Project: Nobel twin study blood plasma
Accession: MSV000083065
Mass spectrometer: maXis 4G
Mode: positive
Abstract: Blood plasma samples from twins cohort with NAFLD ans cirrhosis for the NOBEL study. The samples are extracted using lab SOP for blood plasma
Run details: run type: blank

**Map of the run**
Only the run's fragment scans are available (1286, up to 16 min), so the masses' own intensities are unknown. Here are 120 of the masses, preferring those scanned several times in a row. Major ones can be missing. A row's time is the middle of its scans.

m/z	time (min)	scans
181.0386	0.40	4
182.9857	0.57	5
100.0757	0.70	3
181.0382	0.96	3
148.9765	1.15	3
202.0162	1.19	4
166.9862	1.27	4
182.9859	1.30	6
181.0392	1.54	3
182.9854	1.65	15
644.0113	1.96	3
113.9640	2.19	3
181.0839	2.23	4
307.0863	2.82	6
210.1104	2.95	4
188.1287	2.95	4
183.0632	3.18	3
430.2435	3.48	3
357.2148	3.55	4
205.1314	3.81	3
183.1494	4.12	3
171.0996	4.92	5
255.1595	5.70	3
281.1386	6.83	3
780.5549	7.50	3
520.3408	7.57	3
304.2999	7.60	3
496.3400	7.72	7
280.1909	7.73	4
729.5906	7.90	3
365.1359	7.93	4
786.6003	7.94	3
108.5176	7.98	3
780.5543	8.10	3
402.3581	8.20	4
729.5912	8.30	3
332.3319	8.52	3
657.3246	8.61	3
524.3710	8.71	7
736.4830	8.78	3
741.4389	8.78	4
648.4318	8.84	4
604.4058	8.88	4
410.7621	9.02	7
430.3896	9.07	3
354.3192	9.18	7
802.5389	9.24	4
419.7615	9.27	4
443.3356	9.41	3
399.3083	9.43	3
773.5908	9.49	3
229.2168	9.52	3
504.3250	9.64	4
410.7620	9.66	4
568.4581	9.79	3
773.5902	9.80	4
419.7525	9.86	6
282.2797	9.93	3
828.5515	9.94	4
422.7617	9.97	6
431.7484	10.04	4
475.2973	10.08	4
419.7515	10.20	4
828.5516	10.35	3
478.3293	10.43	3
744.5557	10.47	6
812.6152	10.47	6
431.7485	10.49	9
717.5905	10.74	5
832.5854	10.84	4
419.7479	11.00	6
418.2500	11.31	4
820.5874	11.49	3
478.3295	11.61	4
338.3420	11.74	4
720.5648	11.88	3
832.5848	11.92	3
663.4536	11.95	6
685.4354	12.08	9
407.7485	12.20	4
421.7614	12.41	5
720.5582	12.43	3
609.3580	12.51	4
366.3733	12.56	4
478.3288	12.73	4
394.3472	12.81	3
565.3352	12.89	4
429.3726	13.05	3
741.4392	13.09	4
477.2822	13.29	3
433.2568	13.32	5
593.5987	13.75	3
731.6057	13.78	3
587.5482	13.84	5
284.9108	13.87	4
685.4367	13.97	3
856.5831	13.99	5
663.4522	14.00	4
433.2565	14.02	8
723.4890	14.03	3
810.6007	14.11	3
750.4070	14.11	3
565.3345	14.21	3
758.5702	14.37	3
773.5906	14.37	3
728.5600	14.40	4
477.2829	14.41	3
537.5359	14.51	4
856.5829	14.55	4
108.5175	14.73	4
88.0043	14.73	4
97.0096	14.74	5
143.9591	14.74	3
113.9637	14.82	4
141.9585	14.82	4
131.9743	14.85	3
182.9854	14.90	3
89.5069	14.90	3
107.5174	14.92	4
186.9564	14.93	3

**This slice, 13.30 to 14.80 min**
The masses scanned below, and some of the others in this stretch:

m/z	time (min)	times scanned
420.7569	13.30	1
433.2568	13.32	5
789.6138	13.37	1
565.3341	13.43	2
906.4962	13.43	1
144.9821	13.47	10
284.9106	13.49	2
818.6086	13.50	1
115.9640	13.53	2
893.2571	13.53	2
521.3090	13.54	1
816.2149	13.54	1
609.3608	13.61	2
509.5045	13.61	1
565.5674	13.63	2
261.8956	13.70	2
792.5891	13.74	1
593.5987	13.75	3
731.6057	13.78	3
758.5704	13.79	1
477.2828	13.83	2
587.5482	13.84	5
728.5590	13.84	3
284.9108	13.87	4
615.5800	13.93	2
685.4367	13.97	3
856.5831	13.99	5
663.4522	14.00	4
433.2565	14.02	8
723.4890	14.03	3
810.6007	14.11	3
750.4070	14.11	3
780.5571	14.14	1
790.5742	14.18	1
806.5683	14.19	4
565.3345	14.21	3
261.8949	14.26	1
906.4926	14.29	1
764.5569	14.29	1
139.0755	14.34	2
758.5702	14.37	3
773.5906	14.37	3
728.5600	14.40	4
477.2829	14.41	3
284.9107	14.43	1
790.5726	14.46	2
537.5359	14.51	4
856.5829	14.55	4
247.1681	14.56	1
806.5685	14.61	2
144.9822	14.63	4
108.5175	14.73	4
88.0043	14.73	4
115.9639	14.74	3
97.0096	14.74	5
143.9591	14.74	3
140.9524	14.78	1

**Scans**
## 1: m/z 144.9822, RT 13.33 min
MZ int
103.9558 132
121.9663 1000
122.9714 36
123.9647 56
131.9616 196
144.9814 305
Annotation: Ion formula probably C2H7ClO3P+. This scan alone may not settle the call. Some main peaks are unassigned, so the spectrum may be mixed.

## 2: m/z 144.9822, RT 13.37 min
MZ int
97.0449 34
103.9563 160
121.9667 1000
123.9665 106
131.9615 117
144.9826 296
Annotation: Reads as inorganic or metal-containing ion.

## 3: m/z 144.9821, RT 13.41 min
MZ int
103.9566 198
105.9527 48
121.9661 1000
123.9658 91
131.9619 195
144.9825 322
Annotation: Reads as inorganic or metal-containing ion.

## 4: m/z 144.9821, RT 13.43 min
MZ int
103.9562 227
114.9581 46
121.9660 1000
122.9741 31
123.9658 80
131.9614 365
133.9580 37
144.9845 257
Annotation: Reads as inorganic or metal-containing ion.

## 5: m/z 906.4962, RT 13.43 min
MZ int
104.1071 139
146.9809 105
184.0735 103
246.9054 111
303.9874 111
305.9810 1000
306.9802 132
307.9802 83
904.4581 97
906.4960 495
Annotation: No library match. No formula scored well.

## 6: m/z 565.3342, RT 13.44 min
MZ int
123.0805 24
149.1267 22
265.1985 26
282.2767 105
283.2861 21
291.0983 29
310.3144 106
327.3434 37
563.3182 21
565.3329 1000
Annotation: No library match. No formula scored well.

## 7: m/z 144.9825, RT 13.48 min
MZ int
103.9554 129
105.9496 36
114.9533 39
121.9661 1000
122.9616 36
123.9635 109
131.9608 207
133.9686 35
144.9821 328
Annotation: Reads as inorganic or metal-containing ion.

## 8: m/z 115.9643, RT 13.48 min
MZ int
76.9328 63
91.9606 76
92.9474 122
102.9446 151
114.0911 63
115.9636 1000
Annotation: Reads as inorganic or metal-containing ion.

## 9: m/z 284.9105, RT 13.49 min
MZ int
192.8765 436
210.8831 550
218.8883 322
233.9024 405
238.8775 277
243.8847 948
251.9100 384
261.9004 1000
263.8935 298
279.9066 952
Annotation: Reads as inorganic or metal-containing ion.

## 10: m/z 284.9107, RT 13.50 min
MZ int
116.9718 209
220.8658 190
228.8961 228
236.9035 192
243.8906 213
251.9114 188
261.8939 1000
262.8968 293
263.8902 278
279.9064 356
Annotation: Reads as inorganic or metal-containing ion.

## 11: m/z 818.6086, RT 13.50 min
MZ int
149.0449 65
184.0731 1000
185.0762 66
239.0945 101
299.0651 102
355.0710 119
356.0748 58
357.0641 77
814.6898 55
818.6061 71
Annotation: Lipid: PC O-40:7 (C48H84NO7P, [M+H]+).
Peak assignments:
  m/z 239.0945 C15H13NO2+•
  m/z 818.6061 precursor

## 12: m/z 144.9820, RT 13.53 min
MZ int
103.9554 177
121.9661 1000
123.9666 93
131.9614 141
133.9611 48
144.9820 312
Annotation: Reads as inorganic or metal-containing ion.

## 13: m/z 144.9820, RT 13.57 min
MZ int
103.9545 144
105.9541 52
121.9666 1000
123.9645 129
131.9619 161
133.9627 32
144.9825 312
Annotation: Reads as inorganic or metal-containing ion.

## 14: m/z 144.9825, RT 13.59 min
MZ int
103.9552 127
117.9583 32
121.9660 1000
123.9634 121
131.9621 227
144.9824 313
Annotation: Reads as inorganic or metal-containing ion.

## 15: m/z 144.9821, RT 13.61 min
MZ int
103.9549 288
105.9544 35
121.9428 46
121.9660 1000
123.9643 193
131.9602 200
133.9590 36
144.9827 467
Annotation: Reads as inorganic or metal-containing ion.

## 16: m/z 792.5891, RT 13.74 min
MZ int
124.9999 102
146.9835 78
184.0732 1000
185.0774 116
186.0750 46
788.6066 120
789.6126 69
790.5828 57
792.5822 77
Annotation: Ion C46H83NO7P+, likely [M+H]+ of C46H82NO7P; structure open. This scan alone may not settle the call.
Peak assignments:
  m/z 124.9999 C2H6O4P+
  m/z 146.9835 C4H4O4P+
  m/z 792.5822 precursor

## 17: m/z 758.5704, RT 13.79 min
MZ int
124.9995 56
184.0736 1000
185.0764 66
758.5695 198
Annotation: A weak lead: PC 34:2, C42H80NO8P, [M+H]+.
Peak assignments:
  m/z 124.9995 C2H6O4P+
  m/z 758.5695 precursor

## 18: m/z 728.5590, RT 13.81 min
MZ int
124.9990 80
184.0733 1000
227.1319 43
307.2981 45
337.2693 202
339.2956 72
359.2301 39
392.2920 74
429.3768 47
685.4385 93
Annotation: Ion formula probably C41H79NO7P+. Likely class: Glycerophospholipids.
Peak assignments:
  m/z 124.9990 C2H6O4P+
  m/z 307.2981 C21H39O+
  m/z 392.2920 C20H43NO4P+

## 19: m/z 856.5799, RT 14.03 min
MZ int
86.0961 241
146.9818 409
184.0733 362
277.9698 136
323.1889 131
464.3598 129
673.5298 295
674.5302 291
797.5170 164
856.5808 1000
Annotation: Ion formula probably C50H83NO8P+. This scan alone may not settle the call.
Peak assignments:
  m/z 86.0961 C5H12N+
  m/z 323.1889 C21H25NO2+•
  m/z 673.5298 C42H74O4P+
  m/z 856.5808 precursor

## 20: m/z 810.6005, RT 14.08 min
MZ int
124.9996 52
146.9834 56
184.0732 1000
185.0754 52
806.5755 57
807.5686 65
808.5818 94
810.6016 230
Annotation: Ion C46H85NO8P+, likely [M+H]+ of C46H84NO8P; structure open.
Peak assignments:
  m/z 124.9996 C2H6O4P+
  m/z 146.9834 C4H4O4P+
  m/z 810.6016 precursor

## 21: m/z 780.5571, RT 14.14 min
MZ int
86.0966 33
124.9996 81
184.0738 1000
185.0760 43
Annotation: Level 3: PC 36:5 | C44H78NO8P | [M+H]+.
Peak assignments:
  m/z 124.9996 C2H6O4P+

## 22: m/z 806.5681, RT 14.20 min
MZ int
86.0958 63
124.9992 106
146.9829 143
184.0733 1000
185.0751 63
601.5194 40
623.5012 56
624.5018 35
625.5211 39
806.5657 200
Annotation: Ion C46H81NO8P+, likely [M+H]+ of C46H80NO8P; structure open.
Peak assignments:
  m/z 86.0958 C5H12N+
  m/z 124.9992 C2H6O4P+
  m/z 601.5194 C39H69O4+
  m/z 806.5657 precursor

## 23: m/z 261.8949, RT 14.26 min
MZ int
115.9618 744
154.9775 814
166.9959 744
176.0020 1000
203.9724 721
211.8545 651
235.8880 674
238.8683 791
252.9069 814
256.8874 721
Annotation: Reads as inorganic or metal-containing ion.

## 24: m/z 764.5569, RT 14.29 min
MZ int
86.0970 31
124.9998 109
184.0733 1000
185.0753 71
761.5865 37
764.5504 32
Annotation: The ion is C42H80NNaO7P+. Another ion of the same compound would help confirm this.

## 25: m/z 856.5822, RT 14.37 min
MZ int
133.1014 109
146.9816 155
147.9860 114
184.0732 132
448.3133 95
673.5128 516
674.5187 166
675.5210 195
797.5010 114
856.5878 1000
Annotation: A weak lead: PC 40:6, C48H84NO8P, [M+Na]+.

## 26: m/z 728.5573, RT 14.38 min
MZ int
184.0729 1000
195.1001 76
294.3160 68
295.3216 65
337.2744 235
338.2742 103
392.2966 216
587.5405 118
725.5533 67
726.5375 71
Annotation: Ion formula probably C41H79NO7P+.
Peak assignments:
  m/z 294.3160 C20H40N+
  m/z 337.2744 C21H37O3+
  m/z 392.2966 C27H38NO+
  m/z 587.5405 C39H71O3+

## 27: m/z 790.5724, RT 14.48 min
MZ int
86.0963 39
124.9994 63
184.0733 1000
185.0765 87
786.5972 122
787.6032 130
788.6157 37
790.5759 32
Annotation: The ion is C44H82NNaO7P+. Likely class: Glycerophospholipids. Another ion of the same compound would help confirm this.

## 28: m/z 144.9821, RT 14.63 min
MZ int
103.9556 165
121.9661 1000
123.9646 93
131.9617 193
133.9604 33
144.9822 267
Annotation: Reads as inorganic or metal-containing ion.

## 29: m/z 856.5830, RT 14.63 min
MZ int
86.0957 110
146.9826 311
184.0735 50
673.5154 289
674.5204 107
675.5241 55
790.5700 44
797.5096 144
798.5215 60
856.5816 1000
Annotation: Ion C48H84NNaO8P+, likely [M+Na]+ of C48H84NO8P; structure open. Likely class: Glycerophospholipids.
Peak assignments:
  m/z 86.0957 C5H12N+
  m/z 146.9826 C2H5NaO4P+
  m/z 797.5096 C45H75NaO8P+ (loss of C3H9N)
  m/z 856.5816 precursor

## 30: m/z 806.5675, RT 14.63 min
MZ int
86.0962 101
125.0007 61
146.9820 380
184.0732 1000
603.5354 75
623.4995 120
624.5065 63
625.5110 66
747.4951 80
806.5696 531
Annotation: Ion C46H81NO8P+, likely [M+H]+ of C46H80NO8P; structure open. Likely class: Glycerophospholipids.
Peak assignments:
  m/z 86.0962 C5H12N+
  m/z 125.0007 C2H6O4P+
  m/z 603.5354 C39H71O4+
  m/z 623.4995 C34H72O7P+
  m/z 747.4951 C43H72O8P+ (loss of C3H9N)
  m/z 806.5696 precursor

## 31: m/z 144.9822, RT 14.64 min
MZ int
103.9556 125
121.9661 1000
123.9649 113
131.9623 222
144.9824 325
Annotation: Reads as inorganic or metal-containing ion. This scan alone may not settle the call.

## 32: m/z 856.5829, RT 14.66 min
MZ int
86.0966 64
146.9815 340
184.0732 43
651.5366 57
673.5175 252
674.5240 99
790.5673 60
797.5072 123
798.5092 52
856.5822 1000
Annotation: Ion C48H84NNaO8P+, likely [M+Na]+ of C48H84NO8P; structure open. Likely class: Glycerophospholipids.
Peak assignments:
  m/z 86.0966 C5H12N+
  m/z 146.9815 C2H5NaO4P+
  m/z 651.5366 C43H71O4+
  m/z 797.5072 C45H75NaO8P+ (loss of C3H9N)

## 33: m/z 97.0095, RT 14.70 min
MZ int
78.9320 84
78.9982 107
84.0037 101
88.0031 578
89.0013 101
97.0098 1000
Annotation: The ion is C2H3F2O2+. This scan alone may not settle the call.

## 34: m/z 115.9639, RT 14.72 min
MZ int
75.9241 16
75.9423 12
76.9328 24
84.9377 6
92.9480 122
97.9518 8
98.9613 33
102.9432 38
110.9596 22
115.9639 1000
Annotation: Reads as inorganic or metal-containing ion.

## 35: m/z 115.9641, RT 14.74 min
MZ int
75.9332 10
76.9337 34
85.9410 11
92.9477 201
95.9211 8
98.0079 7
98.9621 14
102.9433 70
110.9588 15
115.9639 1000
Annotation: Reads as inorganic or metal-containing ion.

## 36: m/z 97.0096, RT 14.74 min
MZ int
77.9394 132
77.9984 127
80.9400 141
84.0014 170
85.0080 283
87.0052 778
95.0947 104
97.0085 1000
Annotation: Ion formula probably C2H3F2O2+. This scan alone may not settle the call.

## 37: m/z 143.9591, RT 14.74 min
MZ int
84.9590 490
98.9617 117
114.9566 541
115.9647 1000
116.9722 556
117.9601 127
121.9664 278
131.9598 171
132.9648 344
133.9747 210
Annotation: Reads as inorganic or metal-containing ion.

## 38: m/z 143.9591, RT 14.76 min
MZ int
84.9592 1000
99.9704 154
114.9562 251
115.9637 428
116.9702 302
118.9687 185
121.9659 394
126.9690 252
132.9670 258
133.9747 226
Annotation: Reads as inorganic or metal-containing ion.

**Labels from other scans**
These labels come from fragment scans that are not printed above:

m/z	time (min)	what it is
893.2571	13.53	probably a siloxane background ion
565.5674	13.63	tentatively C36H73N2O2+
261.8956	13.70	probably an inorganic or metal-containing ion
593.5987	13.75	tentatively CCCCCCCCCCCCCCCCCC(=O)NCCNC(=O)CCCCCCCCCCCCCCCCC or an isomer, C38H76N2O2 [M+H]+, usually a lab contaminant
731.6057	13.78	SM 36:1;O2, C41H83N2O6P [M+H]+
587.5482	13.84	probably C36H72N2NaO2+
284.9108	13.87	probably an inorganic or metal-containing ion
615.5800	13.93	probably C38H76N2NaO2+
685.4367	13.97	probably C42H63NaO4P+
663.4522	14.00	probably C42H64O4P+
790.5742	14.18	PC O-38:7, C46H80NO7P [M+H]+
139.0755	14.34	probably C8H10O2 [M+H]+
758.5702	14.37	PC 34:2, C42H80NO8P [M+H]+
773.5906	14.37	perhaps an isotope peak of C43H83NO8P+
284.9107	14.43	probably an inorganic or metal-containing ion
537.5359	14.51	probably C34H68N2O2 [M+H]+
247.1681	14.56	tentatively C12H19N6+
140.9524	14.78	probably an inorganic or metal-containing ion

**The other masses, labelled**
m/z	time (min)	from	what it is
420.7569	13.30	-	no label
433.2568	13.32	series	likely a PEG-type polymer or detergent, in a series 44.026 Da apart in neutral mass
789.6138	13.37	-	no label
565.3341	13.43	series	likely a PEG-type polymer or detergent, in a series 44.026 Da apart in neutral mass
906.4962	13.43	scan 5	no label
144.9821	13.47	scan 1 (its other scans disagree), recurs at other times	tentatively C2H7ClO3P+ (the spectrum may be mixed) (perhaps background, or a peak's tail)
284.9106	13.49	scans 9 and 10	probably an inorganic or metal-containing ion
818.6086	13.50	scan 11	PC O-40:7, C48H84NO7P [M+H]+
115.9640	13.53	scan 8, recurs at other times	probably an inorganic or metal-containing ion (perhaps background, or a peak's tail)
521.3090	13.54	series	likely a PEG-type polymer or detergent, in a series 44.026 Da apart in neutral mass
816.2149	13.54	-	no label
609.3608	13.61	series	likely a PEG-type polymer or detergent, in a series 44.026 Da apart in neutral mass
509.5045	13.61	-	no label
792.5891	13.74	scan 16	probably C46H82NO7P [M+H]+
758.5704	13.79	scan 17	tentatively PC 34:2, C42H80NO8P [M+H]+
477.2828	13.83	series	likely a PEG-type polymer or detergent, in a series 44.026 Da apart in neutral mass
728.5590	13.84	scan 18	tentatively C41H79NO7P+
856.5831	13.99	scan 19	tentatively C50H83NO8P+
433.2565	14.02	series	likely a PEG-type polymer or detergent, in a series 44.026 Da apart in neutral mass
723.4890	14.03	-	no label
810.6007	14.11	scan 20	probably C46H84NO8P [M+H]+
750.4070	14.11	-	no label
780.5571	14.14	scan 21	PC 36:5, C44H78NO8P [M+H]+
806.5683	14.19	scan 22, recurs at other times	probably C46H80NO8P [M+H]+ (perhaps background, or a peak's tail)
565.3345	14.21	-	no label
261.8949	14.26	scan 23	probably an inorganic or metal-containing ion
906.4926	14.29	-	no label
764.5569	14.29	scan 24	probably C42H80NNaO7P+
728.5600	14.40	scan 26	tentatively C41H79NO7P+
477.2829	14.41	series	likely a PEG-type polymer or detergent, in a series 44.026 Da apart in neutral mass
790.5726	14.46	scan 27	probably C44H82NNaO7P+
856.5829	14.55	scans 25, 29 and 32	tentatively PC 40:6, C48H84NO8P [M+Na]+
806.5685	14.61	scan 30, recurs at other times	probably C46H80NO8P [M+H]+ (perhaps background, or a peak's tail)
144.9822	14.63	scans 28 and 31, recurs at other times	probably an inorganic or metal-containing ion (perhaps background, or a peak's tail)
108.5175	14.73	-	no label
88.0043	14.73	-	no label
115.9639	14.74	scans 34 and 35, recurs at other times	probably an inorganic or metal-containing ion (perhaps background, or a peak's tail)
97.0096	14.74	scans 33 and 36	probably C2H3F2O2+
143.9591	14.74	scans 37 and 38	probably an inorganic or metal-containing ion